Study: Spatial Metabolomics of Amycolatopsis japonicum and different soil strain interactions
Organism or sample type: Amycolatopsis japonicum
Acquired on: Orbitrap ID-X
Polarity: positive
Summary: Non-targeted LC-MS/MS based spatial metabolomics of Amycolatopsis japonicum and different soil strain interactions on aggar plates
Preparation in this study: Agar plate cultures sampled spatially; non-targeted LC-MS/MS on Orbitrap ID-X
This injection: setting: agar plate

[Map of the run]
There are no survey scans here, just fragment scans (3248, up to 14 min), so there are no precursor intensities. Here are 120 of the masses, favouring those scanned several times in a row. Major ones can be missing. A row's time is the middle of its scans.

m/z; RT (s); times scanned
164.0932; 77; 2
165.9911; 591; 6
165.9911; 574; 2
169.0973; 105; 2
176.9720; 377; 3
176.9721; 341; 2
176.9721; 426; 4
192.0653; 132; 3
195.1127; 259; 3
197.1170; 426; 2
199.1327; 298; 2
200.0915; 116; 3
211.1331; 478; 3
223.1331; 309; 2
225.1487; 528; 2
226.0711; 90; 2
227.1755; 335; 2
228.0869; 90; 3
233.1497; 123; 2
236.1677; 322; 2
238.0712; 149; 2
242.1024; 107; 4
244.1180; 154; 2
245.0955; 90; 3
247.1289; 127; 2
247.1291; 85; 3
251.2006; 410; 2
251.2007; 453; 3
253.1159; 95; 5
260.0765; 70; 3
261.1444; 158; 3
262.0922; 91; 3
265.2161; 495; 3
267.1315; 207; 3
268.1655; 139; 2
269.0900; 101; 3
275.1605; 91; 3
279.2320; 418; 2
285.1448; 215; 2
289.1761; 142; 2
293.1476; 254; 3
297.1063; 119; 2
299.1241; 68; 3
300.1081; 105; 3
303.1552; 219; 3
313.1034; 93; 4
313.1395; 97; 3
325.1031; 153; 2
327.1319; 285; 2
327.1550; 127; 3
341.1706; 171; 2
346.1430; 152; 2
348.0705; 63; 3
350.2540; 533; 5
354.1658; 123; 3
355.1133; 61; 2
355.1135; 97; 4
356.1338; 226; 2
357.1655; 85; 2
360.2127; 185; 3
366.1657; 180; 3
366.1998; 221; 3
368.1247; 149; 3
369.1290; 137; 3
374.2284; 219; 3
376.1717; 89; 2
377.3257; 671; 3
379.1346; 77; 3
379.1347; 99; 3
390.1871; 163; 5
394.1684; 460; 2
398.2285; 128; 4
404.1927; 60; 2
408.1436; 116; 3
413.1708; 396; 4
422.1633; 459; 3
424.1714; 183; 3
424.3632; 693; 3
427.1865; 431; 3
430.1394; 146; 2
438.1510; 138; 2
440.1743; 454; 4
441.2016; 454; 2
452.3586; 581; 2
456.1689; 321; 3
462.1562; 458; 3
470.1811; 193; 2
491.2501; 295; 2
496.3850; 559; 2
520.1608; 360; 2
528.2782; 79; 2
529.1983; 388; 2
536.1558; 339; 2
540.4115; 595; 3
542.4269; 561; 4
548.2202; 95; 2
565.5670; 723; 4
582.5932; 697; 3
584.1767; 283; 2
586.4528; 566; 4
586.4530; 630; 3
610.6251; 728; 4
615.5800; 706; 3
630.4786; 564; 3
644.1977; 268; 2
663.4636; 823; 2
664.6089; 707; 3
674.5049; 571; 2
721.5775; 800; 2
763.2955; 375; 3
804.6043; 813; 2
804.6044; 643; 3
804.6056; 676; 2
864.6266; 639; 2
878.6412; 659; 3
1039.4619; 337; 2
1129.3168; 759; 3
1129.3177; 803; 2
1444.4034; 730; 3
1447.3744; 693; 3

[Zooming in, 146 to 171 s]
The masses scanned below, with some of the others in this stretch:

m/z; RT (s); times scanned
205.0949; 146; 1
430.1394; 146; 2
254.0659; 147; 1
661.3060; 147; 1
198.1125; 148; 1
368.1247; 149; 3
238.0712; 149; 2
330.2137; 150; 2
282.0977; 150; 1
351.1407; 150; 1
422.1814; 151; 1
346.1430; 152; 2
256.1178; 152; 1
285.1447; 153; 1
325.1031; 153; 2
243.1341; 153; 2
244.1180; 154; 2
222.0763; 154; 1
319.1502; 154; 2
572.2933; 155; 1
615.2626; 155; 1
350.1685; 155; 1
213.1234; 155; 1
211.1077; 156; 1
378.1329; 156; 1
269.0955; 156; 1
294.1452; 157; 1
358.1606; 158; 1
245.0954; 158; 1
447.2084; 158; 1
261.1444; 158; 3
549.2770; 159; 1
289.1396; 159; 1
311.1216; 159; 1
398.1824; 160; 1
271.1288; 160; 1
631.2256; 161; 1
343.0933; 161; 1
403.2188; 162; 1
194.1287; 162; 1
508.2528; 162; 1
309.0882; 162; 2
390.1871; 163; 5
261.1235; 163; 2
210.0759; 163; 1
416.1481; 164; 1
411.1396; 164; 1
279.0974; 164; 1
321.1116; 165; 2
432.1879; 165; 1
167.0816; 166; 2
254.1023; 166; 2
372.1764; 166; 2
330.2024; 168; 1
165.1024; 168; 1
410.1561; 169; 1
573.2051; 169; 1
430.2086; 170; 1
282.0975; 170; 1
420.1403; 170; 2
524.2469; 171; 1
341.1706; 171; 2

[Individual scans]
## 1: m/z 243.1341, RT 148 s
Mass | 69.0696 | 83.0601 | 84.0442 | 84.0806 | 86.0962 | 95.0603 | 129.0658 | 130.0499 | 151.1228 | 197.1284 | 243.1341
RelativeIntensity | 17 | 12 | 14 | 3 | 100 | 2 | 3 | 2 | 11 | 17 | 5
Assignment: Ion formula C11H19N2O4+; adduct and structure open. Estimated probability 1.00. Likely class: Carboxylic acids and derivatives.
Fragment ions:
  69.0696 C5H9+
  83.0601 C4H7N2+
  84.0442 C4H6NO+
  86.0962 C5H12N+
  151.1228 C9H15N2+ (C2H4O4 lost)
  197.1284 C10H17N2O2+ (CH2O2 lost)
  243.1341 C11H19N2O4+ precursor

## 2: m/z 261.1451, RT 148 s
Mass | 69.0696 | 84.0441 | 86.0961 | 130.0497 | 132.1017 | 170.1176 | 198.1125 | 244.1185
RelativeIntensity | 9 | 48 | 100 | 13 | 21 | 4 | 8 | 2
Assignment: C11H20N2O5, seen as [M+H]+. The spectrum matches gamma-Glutamylleucine, C(=O)(O)C(N)CCC(=O)NC(CC(C)C)C(=O)O (MSI level 2). Stereochemistry is not determined. Belongs to Carboxylic acids and derivatives.
Fragment ions:
  84.0441 C4H6NO+
  86.0961 C5H12N+
  130.0497 C5H8NO3+
  132.1017 C6H14NO2+
  170.1176 C9H16NO2+ (C2H5NO3 lost)
  198.1125 C10H16NO3+ (CH5NO2 lost)
  244.1185 C11H18NO5+ (NH3 lost)

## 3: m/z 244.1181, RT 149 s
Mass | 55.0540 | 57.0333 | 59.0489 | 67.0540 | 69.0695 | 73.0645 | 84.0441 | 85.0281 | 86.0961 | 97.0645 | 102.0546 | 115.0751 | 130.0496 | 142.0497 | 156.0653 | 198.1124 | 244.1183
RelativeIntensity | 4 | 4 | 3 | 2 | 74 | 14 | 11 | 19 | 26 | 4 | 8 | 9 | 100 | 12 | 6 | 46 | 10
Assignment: Comes out with scan 2, and together they fit one molecule, C11H20N2O5, as [M+H]+ there and [M+H-NH3]+ here. That would make the ion C11H18NO5+.
Fragment ions:
  69.0695 C5H9+
  73.0645 C4H9O+
  84.0441 C4H6NO+
  85.0281 C4H5O2+
  86.0961 C5H12N+
  97.0645 C6H9O+
  102.0546 C4H8NO2+
  115.0751 C6H11O2+
  130.0496 C5H8NO3+
  142.0497 C6H8NO3+
  156.0653 C7H10NO3+ (C4H8O2 lost)
  198.1124 C10H16NO3+ (CH2O2 lost)
  244.1183 C11H18NO5+ precursor

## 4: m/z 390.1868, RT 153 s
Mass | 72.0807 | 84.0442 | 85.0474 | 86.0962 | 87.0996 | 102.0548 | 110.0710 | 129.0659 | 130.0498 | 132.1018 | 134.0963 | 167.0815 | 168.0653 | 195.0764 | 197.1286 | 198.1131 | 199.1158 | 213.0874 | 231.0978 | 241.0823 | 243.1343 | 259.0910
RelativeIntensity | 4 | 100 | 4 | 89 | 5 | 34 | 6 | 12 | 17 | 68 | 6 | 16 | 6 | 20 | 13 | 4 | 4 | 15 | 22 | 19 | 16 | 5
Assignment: Tentatively Glu-Glu-Leu, CC(C)CC(NC(=O)C(CCC(=O)O)NC(=O)C(N)CCC(=O)O)C(=O)O or a related isomer (C16H27N3O8, [M+H]+). Estimated probability 0.52. Likely class: Polypeptides.
Fragment ions:
  72.0807 C4H10N+
  84.0442 C4H6NO+
  86.0962 C5H12N+
  102.0548 C4H8NO2+
  110.0710 C5H8N3+
  129.0659 C5H9N2O2+
  130.0498 C5H8NO3+
  132.1018 C6H14NO2+
  134.0963 C9H12N+
  167.0815 C8H11N2O2+
  168.0653 C8H10NO3+
  195.0764 C9H11N2O3+
  197.1286 C10H17N2O2+
  213.0874 C9H13N2O4+
  231.0978 C9H15N2O5+
  241.0823 C10H13N2O5+
  243.1343 C11H19N2O4+
Structure candidates for C16H27N3O8 [M+H]+, most likely first:
  Glu-Glu-Leu, CC(C)CC(NC(=O)C(CCC(=O)O)NC(=O)C(N)CCC(=O)O)C(=O)O: 0.34
  Glu-Glu-Ile, CCC(C)C(NC(=O)C(CCC(=O)O)NC(=O)C(N)CCC(=O)O)C(=O)O: 0.10
  not listed: 0.56

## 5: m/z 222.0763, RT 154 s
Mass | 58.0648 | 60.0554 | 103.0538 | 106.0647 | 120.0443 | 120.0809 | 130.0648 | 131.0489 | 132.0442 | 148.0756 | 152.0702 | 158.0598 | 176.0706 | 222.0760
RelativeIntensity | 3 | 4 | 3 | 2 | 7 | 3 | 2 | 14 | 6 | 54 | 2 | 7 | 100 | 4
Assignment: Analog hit: Indole-3-pyrubate | O=C(O)C(=O)Cc1c[nH]c2ccccc12 | [M+H]+ | delta +18.0106 | +H2O. Ion formula C11H12NO4+. The scaffold is a hypothesis.
Fragment ions:
  103.0538 C8H7+
  120.0443 C7H6NO+
  120.0809 C8H10N+
  130.0648 C9H8N+ (C2H4O4 lost)
  131.0489 C9H7O+ (C2H5NO3 lost)
  148.0756 C9H10NO+ (C2H2O3 lost)
  158.0598 C10H8NO+ (CH2O2 + H2O lost)
  176.0706 C10H10NO2+ (CH2O2 lost)
  222.0760 C11H12NO4+ precursor

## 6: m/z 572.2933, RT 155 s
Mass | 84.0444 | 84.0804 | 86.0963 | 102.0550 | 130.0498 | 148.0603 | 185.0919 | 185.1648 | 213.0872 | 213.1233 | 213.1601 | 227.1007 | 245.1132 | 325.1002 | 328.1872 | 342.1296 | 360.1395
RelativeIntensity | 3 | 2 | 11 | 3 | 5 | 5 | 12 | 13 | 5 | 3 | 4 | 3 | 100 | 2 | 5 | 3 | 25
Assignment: Ion formula probably C25H42N5O10+. Estimated probability 0.61.
Fragment ions:
  86.0963 C5H12N+
  130.0498 C5H8NO3+
  148.0603 C5H10NO4+
  185.0919 C8H13N2O3+
  185.1648 C10H21N2O+
  213.0872 C9H13N2O4+
  245.1132 C10H17N2O5+
  328.1872 C15H26N3O5+
  360.1395 C14H22N3O8+

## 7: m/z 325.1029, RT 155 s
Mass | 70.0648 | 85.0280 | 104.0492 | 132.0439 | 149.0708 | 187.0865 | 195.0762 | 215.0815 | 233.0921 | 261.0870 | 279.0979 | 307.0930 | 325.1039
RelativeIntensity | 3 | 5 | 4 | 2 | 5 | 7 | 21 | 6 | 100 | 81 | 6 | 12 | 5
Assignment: Ion C14H17N2O7+, likely [M+H]+ of C14H16N2O7; structure open. Estimated probability 0.97. Likely class: Carboxylic acids and derivatives.
Fragment ions:
  85.0280 C4H5O2+
  149.0708 C8H9N2O+
  187.0865 C11H11N2O+
  195.0762 C9H11N2O3+
  215.0815 C12H11N2O2+
  233.0921 C12H13N2O3+ (C2H4O4 lost)
  261.0870 C13H13N2O4+ (CH2O2 + H2O lost)
  279.0979 C13H15N2O5+ (CH2O2 lost)
  307.0930 C14H15N2O6+ (H2O lost)
  325.1039 C14H17N2O7+ precursor

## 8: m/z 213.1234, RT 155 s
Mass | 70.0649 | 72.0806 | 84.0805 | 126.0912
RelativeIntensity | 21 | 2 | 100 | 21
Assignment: Ion C10H17N2O3+, likely [M+H]+ of C10H16N2O3; structure open. Estimated probability 0.76. Likely class: Carboxylic acids and derivatives.
Fragment ions:
  70.0649 C4H8N+
  84.0805 C5H10N+
  126.0912 C7H12NO+ (C3H5NO2 lost)
Structure candidates, most likely first:
  Pro-Pro, O=C(O)C1CCCN1C(=O)C1CCCN1 as [M+H]+: 0.10
  N,N'-Diacetyl-lysine, CC(=O)NCCCCC(NC(C)=O)C(=O)O as [M+H-H2O]+: 0.03
  not listed: 0.87

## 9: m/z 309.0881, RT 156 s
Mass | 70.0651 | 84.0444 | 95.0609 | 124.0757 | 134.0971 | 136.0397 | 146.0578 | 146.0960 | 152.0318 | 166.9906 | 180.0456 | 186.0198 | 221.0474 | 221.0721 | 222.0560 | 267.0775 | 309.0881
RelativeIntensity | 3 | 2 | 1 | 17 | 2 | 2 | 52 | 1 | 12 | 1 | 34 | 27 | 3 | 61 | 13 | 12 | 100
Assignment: Precursor loses C2H2O to 267.0775, C5H7NO3 to 180.0456. Small ions: 124.0757 C7H10NO+. Ranked ion formulas (unconfirmed): C12H18N2NaO4S+, score 0.15.

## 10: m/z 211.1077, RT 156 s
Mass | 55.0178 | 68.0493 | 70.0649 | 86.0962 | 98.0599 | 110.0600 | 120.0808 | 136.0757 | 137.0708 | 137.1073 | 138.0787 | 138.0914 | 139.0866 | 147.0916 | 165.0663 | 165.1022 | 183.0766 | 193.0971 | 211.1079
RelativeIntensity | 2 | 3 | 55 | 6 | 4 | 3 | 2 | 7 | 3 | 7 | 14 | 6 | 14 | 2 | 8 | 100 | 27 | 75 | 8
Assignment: Ion formula C10H15N2O3+; adduct and structure open. Estimated probability 1.00. Likely class: Carboxylic acids and derivatives. May be an in-source fragment.
Fragment ions:
  70.0649 C4H8N+
  86.0962 C5H12N+
  136.0757 C8H10NO+ (C2H5NO2 lost)
  137.1073 C8H13N2+ (C2H2O3 lost)
  138.0787 C7H10N2O+•
  138.0914 C8H12NO+ (C2H3NO2 lost)
  139.0866 C7H11N2O+ (C3H4O2 lost)
  165.0663 C8H9N2O2+ (C2H6O lost)
  165.1022 C9H13N2O+ (CH2O2 lost)
  183.0766 C8H11N2O3+ (C2H4 lost)
  193.0971 C10H13N2O2+ (H2O lost)
  211.1079 C10H15N2O3+ precursor

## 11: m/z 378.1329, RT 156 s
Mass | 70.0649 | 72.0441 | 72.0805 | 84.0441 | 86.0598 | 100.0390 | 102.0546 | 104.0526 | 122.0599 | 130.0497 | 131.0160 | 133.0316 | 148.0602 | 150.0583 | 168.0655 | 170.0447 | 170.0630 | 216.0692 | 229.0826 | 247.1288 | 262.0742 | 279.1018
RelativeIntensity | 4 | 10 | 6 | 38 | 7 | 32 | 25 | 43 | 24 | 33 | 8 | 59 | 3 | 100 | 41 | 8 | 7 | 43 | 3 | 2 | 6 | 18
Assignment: Ion C14H24N3O7S+, likely [M+H]+ of C14H23N3O7S; structure open. Estimated probability 0.98. Likely class: Carboxylic acids and derivatives.
Fragment ions:
  72.0441 C3H6NO+
  72.0805 C4H10N+
  84.0441 C4H6NO+
  86.0598 C4H8NO+
  100.0390 C4H6NO2+
  102.0546 C4H8NO2+
  104.0526 C4H10NS+
  122.0599 C7H8NO+
  130.0497 C5H8NO3+
  131.0160 C5H7O2S+
  133.0316 C5H9O2S+
  150.0583 C5H12NO2S+
  168.0655 C8H10NO3+
  170.0447 C7H8NO4+
  170.0630 C8H12NOS+
  216.0692 C9H14NO3S+
  262.0742 C10H16NO5S+
Structure candidates for C14H23N3O7S [M+H]+, most likely first:
  CSCCC(NC(=O)CCC(NC(=O)CNC(C)=O)C(=O)O)C(=O)O (in silico): 0.19
  not listed: 0.81

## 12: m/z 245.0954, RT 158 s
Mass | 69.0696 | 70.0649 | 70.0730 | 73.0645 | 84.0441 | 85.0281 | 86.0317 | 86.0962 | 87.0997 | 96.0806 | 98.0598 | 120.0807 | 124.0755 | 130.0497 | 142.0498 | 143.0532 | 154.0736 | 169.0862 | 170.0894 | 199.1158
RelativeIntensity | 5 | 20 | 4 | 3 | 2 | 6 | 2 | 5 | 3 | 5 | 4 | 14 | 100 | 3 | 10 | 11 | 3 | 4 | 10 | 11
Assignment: Ion formula probably C10H17N2O3S+. Estimated probability 0.62.
Fragment ions:
  69.0696 C5H9+
  70.0649 C4H8N+
  85.0281 C4H5O2+
  86.0962 C5H12N+
  96.0806 C6H10N+
  98.0598 C5H8NO+
  120.0807 C8H10N+
  124.0755 C7H10NO+
  142.0498 C6H8NO3+
  143.0532 C7H11OS+

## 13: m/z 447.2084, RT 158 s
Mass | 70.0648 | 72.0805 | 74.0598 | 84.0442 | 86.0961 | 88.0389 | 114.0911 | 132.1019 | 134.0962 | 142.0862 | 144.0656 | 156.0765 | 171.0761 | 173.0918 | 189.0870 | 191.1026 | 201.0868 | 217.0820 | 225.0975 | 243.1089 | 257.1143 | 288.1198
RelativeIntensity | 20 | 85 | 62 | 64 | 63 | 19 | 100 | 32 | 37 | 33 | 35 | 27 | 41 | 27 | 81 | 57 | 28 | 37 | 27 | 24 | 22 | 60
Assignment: Ion C18H31N4O9+, likely [M+H]+ of C18H30N4O9; structure open. Estimated probability 0.87. Likely class: Polypeptides. A better scan would help confirm this.
Fragment ions:
  70.0648 C4H8N+
  72.0805 C4H10N+
  74.0598 C3H8NO+
  84.0442 C4H6NO+
  86.0961 C5H12N+
  88.0389 C3H6NO2+
  114.0911 C6H12NO+
  132.1019 C6H14NO2+
  134.0962 C9H12N+
  142.0862 C7H12NO2+
  144.0656 C6H10NO3+
  156.0765 C6H10N3O2+
  171.0761 C7H11N2O3+
  173.0918 C7H13N2O3+
  189.0870 C7H13N2O4+
  191.1026 C7H15N2O4+
  201.0868 C8H13N2O4+
  217.0820 C8H13N2O5+
  243.1089 C9H15N4O4+
  288.1198 C13H20O7+•

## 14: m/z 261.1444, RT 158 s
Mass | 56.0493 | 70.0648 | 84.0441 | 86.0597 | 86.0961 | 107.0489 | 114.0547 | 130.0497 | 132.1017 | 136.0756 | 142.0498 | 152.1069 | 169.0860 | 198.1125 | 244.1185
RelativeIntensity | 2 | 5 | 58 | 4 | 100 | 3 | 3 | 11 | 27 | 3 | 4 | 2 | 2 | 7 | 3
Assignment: Ion formula C11H21N2O5+; adduct and structure open. Estimated probability 1.00. Likely class: Carboxylic acids and derivatives. May be an in-source fragment.
Fragment ions:
  70.0648 C4H8N+
  84.0441 C4H6NO+
  86.0597 C4H8NO+
  86.0961 C5H12N+
  130.0497 C5H8NO3+
  132.1017 C6H14NO2+
  198.1125 C10H16NO3+ (CH5NO2 lost)

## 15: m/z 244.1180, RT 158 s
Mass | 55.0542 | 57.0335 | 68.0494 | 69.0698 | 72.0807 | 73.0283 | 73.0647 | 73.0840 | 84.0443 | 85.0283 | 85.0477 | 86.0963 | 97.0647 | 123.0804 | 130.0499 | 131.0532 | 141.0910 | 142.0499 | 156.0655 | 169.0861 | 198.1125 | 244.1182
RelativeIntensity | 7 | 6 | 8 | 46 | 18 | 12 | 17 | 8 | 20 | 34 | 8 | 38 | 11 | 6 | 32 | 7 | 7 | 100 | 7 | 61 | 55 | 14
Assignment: Comes out with scan 2, and together they fit one molecule, C11H20N2O5, as [M+H]+ there and [M+H-NH3]+ here. The ion is then C11H18NO5+.
Fragment ions:
  55.0542 C4H7+
  57.0335 C3H5O+
  68.0494 C4H6N+
  69.0698 C5H9+
  72.0807 C4H10N+
  73.0283 C3H5O2+
  73.0647 C4H9O+
  84.0443 C4H6NO+
  85.0283 C4H5O2+
  86.0963 C5H12N+
  97.0647 C6H9O+
  123.0804 C8H11O+
  130.0499 C5H8NO3+
  141.0910 C8H13O2+
  142.0499 C6H8NO3+
  156.0655 C7H10NO3+ (C4H8O2 lost)
  169.0861 C9H13O3+ (C2H5NO2 lost)
  198.1125 C10H16NO3+ (CH2O2 lost)
  244.1182 C11H18NO5+ precursor
Structure candidates for C11H17NO5 [M+H]+, most likely first:
  CC(C)CC(C(=O)O)N1CC(C(=O)O)CC1=O: 0.37
  CCC(C)C(C(=O)O)N1CC(C(=O)O)CC1=O: 0.05
  not listed: 0.58

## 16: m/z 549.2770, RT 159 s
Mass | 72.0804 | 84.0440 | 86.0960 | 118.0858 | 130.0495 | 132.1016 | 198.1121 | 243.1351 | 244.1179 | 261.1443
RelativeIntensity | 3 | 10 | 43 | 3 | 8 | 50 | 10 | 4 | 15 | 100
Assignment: Small ions: 132.1016 C6H14NO2+, 130.0495 C5H8NO3+, 86.0960 C5H12N+, 84.0440 C4H6NO+. Commonly read as 86.0960 (leucine or isoleucine immonium), though other structures fit.

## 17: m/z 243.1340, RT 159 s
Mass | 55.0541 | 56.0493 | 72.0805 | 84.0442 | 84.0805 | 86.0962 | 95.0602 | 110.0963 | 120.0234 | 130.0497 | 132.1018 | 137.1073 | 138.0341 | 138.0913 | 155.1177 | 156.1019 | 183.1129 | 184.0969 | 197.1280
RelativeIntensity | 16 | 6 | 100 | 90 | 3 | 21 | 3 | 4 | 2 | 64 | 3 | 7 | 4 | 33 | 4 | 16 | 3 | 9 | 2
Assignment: Ion formula C11H19N2O4+; adduct and structure open. Estimated probability 1.00. Likely class: Carboxylic acids and derivatives.
Fragment ions:
  55.0541 C4H7+
  56.0493 C3H6N+
  72.0805 C4H10N+
  84.0442 C4H6NO+
  86.0962 C5H12N+
  130.0497 C5H8NO3+
  137.1073 C8H13N2+
  138.0913 C8H12NO+
  156.1019 C8H14NO2+ (C3H5NO2 lost)
  184.0969 C9H14NO3+ (C2H5NO lost)

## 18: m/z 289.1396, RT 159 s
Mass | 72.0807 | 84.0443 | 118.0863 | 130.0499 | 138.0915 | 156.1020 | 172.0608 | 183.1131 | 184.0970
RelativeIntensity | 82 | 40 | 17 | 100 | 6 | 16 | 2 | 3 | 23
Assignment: Ion C12H21N2O6+, likely [M+H]+ of C12H20N2O6; structure open. Estimated probability 1.00. Likely class: Carboxylic acids and derivatives.
Fragment ions:
  72.0807 C4H10N+
  84.0443 C4H6NO+
  118.0863 C5H12NO2+
  130.0499 C5H8NO3+
  138.0915 C8H12NO+
  156.1020 C8H14NO2+
  184.0970 C9H14NO3+
Structure candidates for C12H20N2O6 [M+H]+, most likely first:
  CC(=O)NC(CCC(=O)NC(C(=O)O)C(C)C)C(=O)O (in silico): 0.22
  not listed: 0.78

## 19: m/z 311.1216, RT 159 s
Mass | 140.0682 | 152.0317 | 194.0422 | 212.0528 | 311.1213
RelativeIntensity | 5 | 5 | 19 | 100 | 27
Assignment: Comes out with scan 18, and together they fit one molecule, C12H20N2O6, as [M+H]+ there and [M+Na]+ here. That would make the ion C12H20N2NaO6+.
Fragment ions:
  140.0682 C5H11NNaO2+
  152.0317 C5H7NNaO3+
  194.0422 C7H9NNaO4+
  212.0528 C7H11NNaO5+ (C5H9NO lost)
  311.1213 C12H20N2NaO6+ precursor
Structure candidates for C12H20N2O6 [M+Na]+, most likely first:
  CC(=O)NC(CCC(=O)NC(C(=O)O)C(C)C)C(=O)O (in silico): 0.19
  CCCC(NC(=O)CCC(NC(C)=O)C(=O)O)C(=O)O: 0.08
  not listed: 0.73

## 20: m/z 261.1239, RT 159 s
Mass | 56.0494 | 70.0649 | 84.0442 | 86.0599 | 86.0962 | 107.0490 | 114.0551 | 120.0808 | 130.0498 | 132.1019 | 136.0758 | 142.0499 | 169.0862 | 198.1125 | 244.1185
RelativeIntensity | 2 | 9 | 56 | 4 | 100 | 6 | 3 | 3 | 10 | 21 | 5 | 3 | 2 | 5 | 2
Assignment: Likely cyclo(tyrosyl-prolyl), O=C1NC(Cc2ccc(O)cc2)C(=O)N2CCCC12 or a close isomer (C14H16N2O3, [M+H]+). Estimated probability 0.72. Likely class: Carboxylic acids and derivatives.
Fragment ions:
  70.0649 C4H8N+
  84.0442 C4H6NO+
  86.0599 C4H8NO+
  86.0962 C5H12N+
  107.0490 C7H7O+
  130.0498 C5H8NO3+
  136.0758 C8H10NO+

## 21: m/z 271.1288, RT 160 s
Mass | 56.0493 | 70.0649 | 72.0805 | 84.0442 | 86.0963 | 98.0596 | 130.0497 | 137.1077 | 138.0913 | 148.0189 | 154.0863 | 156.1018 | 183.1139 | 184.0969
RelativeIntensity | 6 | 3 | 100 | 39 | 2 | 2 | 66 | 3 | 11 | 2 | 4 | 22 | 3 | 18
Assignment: Appears at about the same time as scan 18, and together they fit one molecule, C12H20N2O6, as [M+H]+ there and [M+H-H2O]+ here. So this ion is probably C12H19N2O5+.
Fragment ions:
  56.0493 C3H6N+
  72.0805 C4H10N+
  84.0442 C4H6NO+
  130.0497 C5H8NO3+
  138.0913 C8H12NO+
  154.0863 C8H12NO2+
  156.1018 C8H14NO2+
  184.0969 C9H14NO3+ (C3H5NO2 lost)

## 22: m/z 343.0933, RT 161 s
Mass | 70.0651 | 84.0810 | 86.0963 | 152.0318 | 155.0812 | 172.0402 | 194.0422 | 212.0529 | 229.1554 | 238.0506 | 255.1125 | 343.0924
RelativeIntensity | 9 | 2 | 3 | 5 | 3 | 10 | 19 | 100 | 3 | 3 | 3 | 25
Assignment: Ion C12H20N2NaO6S+, likely [M+Na]+ of C12H20N2O6S; structure open. Estimated probability 0.99. Likely class: Carboxylic acids and derivatives.
Fragment ions:
  70.0651 C4H8N+
  152.0318 C5H7NNaO3+
  172.0402 C5H11NNaO2S+
  194.0422 C7H9NNaO4+
  212.0529 C7H11NNaO5+
  343.0924 C12H20N2NaO6S+ precursor
Structure candidates for C12H20N2O6S [M+Na]+, most likely first:
  CSCCC(NC(=O)CCC(NC(C)=O)C(=O)O)C(=O)O (in silico): 0.20
  CSCCC(NC(=O)C(CCC(=O)O)NC(C)=O)C(=O)O (in silico): 0.03
  not listed: 0.77

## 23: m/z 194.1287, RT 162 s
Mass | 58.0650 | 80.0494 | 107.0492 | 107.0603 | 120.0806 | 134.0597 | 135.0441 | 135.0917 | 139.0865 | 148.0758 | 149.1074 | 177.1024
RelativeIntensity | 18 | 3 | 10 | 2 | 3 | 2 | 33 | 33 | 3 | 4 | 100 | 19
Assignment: Ion C10H16N3O+, likely [M+H]+ of C10H15N3O; structure open. Estimated probability 0.92.
Fragment ions:
  58.0650 C3H8N+
  107.0492 C7H7O+ (C3H9N3 lost)
  135.0917 C8H11N2+ (C2H5NO lost)
  149.1074 C9H13N2+ (CH3NO lost)
  177.1024 C10H13N2O+ (NH3 lost)

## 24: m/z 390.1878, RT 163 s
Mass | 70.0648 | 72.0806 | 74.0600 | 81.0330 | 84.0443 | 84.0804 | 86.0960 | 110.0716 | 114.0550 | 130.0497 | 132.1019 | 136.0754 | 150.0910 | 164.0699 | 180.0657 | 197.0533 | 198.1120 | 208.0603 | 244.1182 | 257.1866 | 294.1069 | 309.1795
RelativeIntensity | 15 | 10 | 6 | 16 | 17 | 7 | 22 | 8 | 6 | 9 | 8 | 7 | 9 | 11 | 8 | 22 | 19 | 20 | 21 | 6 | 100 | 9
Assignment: Ion C16H28N3O8+, likely [M+H]+ of C16H27N3O8; structure open. A better scan would help confirm this. Estimated probability 0.80.
Fragment ions:
  70.0648 C4H8N+
  72.0806 C4H10N+
  74.0600 C3H8NO+
  81.0330 C5H5O+
  84.0443 C4H6NO+
  84.0804 C5H10N+
  86.0960 C5H12N+
  110.0716 C5H8N3+
  114.0550 C5H8NO2+
  130.0497 C5H8NO3+
  132.1019 C6H14NO2+
  136.0754 C8H10NO+
  150.0910 C9H12NO+
  164.0699 C9H10NO2+
  180.0657 C9H10NO3+
  198.1120 C10H16NO3+
  208.0603 C10H10NO4+
  244.1182 C11H18NO5+
  257.1866 C13H25N2O3+

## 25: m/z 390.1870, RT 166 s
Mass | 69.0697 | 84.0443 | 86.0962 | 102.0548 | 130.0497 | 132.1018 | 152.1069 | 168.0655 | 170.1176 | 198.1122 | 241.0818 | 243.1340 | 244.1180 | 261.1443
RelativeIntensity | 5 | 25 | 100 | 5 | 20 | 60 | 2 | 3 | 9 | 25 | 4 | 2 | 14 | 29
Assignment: Ion C16H28N3O8+, likely [M+H]+ of C16H27N3O8; structure open. Estimated probability 1.00. Likely class: Carboxylic acids and derivatives.
Fragment ions:
  69.0697 C5H9+
  84.0443 C4H6NO+
  86.0962 C5H12N+
  102.0548 C4H8NO2+
  130.0497 C5H8NO3+
  132.1018 C6H14NO2+
  170.1176 C9H16NO2+
  198.1122 C10H16NO3+
  241.0818 C10H13N2O5+
  244.1180 C11H18NO5+
  261.1443 C11H21N2O5+
Structure candidates for C16H27N3O8 [M+H]+, most likely first:
  CC(C)CC(NC(=O)CCC(NC(=O)CCC(N)C(=O)O)C(=O)O)C(=O)O (in silico): 0.19
  not listed: 0.81

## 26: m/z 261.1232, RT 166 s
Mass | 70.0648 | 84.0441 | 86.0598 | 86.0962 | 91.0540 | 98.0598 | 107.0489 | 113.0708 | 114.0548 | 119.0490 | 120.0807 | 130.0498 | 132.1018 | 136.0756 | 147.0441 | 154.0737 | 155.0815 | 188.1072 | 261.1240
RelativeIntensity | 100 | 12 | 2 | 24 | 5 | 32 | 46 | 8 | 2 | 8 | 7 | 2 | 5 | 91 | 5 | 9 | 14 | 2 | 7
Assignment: C14H16N2O3, seen as [M+H]+. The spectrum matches cyclo(tyrosyl-prolyl), O=C1C(Cc2ccc(O)cc2)N=C(O)C2CCCN12 (MSI level 2). A positional isomer or stereoisomer could give the same spectrum. Compound class: Carboxylic acids and derivatives.
Fragment ions:
  70.0648 C4H8N+ pyrrolinium (proline/pyrrolidine immonium)
  98.0598 C5H8NO+
  107.0489 C7H7O+ hydroxybenzyl
  113.0708 C5H9N2O+
  119.0490 C8H7O+
  136.0756 C8H10NO+ tyrosine immonium
  147.0441 C9H7O2+
  155.0815 C7H11N2O2+ (*C1N=C(O)C2CCCN2C1=O)
  188.1072 C12H14NO+ (C2H3NO2 lost)
  261.1240 C14H17N2O3+ precursor

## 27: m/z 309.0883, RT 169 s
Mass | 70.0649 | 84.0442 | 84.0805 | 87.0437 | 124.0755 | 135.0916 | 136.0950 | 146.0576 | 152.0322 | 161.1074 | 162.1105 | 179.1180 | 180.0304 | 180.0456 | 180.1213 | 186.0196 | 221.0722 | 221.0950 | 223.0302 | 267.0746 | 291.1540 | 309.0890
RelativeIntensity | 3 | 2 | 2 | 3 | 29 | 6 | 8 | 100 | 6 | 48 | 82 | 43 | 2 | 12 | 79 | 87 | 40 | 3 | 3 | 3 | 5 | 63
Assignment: Precursor loses C5H7NO3 to 180.0456. Small ions: 124.0755 C7H10NO+.

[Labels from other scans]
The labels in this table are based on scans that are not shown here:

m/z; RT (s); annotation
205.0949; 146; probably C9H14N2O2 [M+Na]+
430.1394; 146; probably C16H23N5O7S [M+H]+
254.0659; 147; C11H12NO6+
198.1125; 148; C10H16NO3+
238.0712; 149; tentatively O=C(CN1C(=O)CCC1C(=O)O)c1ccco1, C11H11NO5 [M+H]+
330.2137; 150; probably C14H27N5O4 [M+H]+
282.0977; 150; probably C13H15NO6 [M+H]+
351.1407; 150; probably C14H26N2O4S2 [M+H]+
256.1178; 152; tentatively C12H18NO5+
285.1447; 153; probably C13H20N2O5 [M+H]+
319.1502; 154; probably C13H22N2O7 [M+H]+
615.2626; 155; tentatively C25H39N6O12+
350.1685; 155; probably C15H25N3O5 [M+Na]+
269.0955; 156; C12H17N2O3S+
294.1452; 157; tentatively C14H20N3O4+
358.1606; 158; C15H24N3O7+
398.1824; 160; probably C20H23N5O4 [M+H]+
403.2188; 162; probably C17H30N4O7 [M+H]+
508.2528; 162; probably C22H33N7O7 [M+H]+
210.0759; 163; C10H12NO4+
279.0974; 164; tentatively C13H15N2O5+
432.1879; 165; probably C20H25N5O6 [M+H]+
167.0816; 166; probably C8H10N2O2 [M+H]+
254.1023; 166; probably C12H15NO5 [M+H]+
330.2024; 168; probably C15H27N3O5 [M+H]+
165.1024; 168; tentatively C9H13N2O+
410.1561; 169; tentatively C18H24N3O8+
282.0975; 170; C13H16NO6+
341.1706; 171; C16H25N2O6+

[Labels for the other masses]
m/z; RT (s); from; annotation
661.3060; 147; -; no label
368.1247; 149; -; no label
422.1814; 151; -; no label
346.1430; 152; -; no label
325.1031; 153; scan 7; probably C14H16N2O7 [M+H]+
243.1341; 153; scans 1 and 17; C11H19N2O4+
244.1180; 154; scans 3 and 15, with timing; probably [M+H-NH3]+ of the molecule that gives 261.1444 (putatively gamma-Glutamylleucine or an isomer)
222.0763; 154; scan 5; C11H12NO4+
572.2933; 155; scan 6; tentatively C25H42N5O10+
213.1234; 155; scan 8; probably C10H16N2O3 [M+H]+
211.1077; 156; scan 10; C10H15N2O3+
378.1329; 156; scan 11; probably C14H23N3O7S [M+H]+
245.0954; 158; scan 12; tentatively C10H17N2O3S+
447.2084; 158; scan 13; probably C18H30N4O9 [M+H]+
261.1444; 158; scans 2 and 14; putatively gamma-Glutamylleucine or an isomer, C11H20N2O5 [M+H]+
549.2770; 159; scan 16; no label
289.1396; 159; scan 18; probably C12H20N2O6 [M+H]+
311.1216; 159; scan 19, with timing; probably [M+Na]+ of the molecule that gives 289.1396 (C12H20N2O6)
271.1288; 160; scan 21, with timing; probably [M+H-H2O]+ of the molecule that gives 289.1396 (C12H20N2O6)
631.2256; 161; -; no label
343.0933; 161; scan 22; probably C12H20N2O6S [M+Na]+
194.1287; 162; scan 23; probably C10H15N3O [M+H]+
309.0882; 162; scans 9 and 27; no label
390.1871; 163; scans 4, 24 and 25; tentatively Glu-Glu-Leu or an isomer, C16H27N3O8 [M+H]+
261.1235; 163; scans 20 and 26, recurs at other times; likely cyclo(tyrosyl-prolyl) or an isomer, C14H16N2O3 [M+H]+ (perhaps background, or a peak's tail)
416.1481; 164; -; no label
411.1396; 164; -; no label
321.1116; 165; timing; probably [M+H]+ of the molecule that gives 343.0933 (C12H20N2O6S)
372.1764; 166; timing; probably [M+H-H2O]+ of the molecule that gives 390.1871 (tentatively Glu-Glu-Leu or an isomer)
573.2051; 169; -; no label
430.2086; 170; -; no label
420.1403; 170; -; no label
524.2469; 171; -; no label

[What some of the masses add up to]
- At 158 s, 2 masses probably come from one molecule, putatively gamma-Glutamylleucine or an isomer (C11H20N2O5): 261.1444 [M+H]+ and 244.1180 [M+H-NH3]+.
- At 159 s, 3 masses probably come from one molecule, C12H20N2O6: 289.1396 [M+H]+, 311.1216 [M+Na]+ and 271.1288 [M+H-H2O]+.
- At 161 s, 2 masses probably come from one molecule, C12H20N2O6S: 343.0933 [M+Na]+ and 321.1116 [M+H]+.
- At 163 s, 2 masses probably come from one molecule, tentatively Glu-Glu-Leu or an isomer (C16H27N3O8): 390.1871 [M+H]+ and 372.1764 [M+H-H2O]+.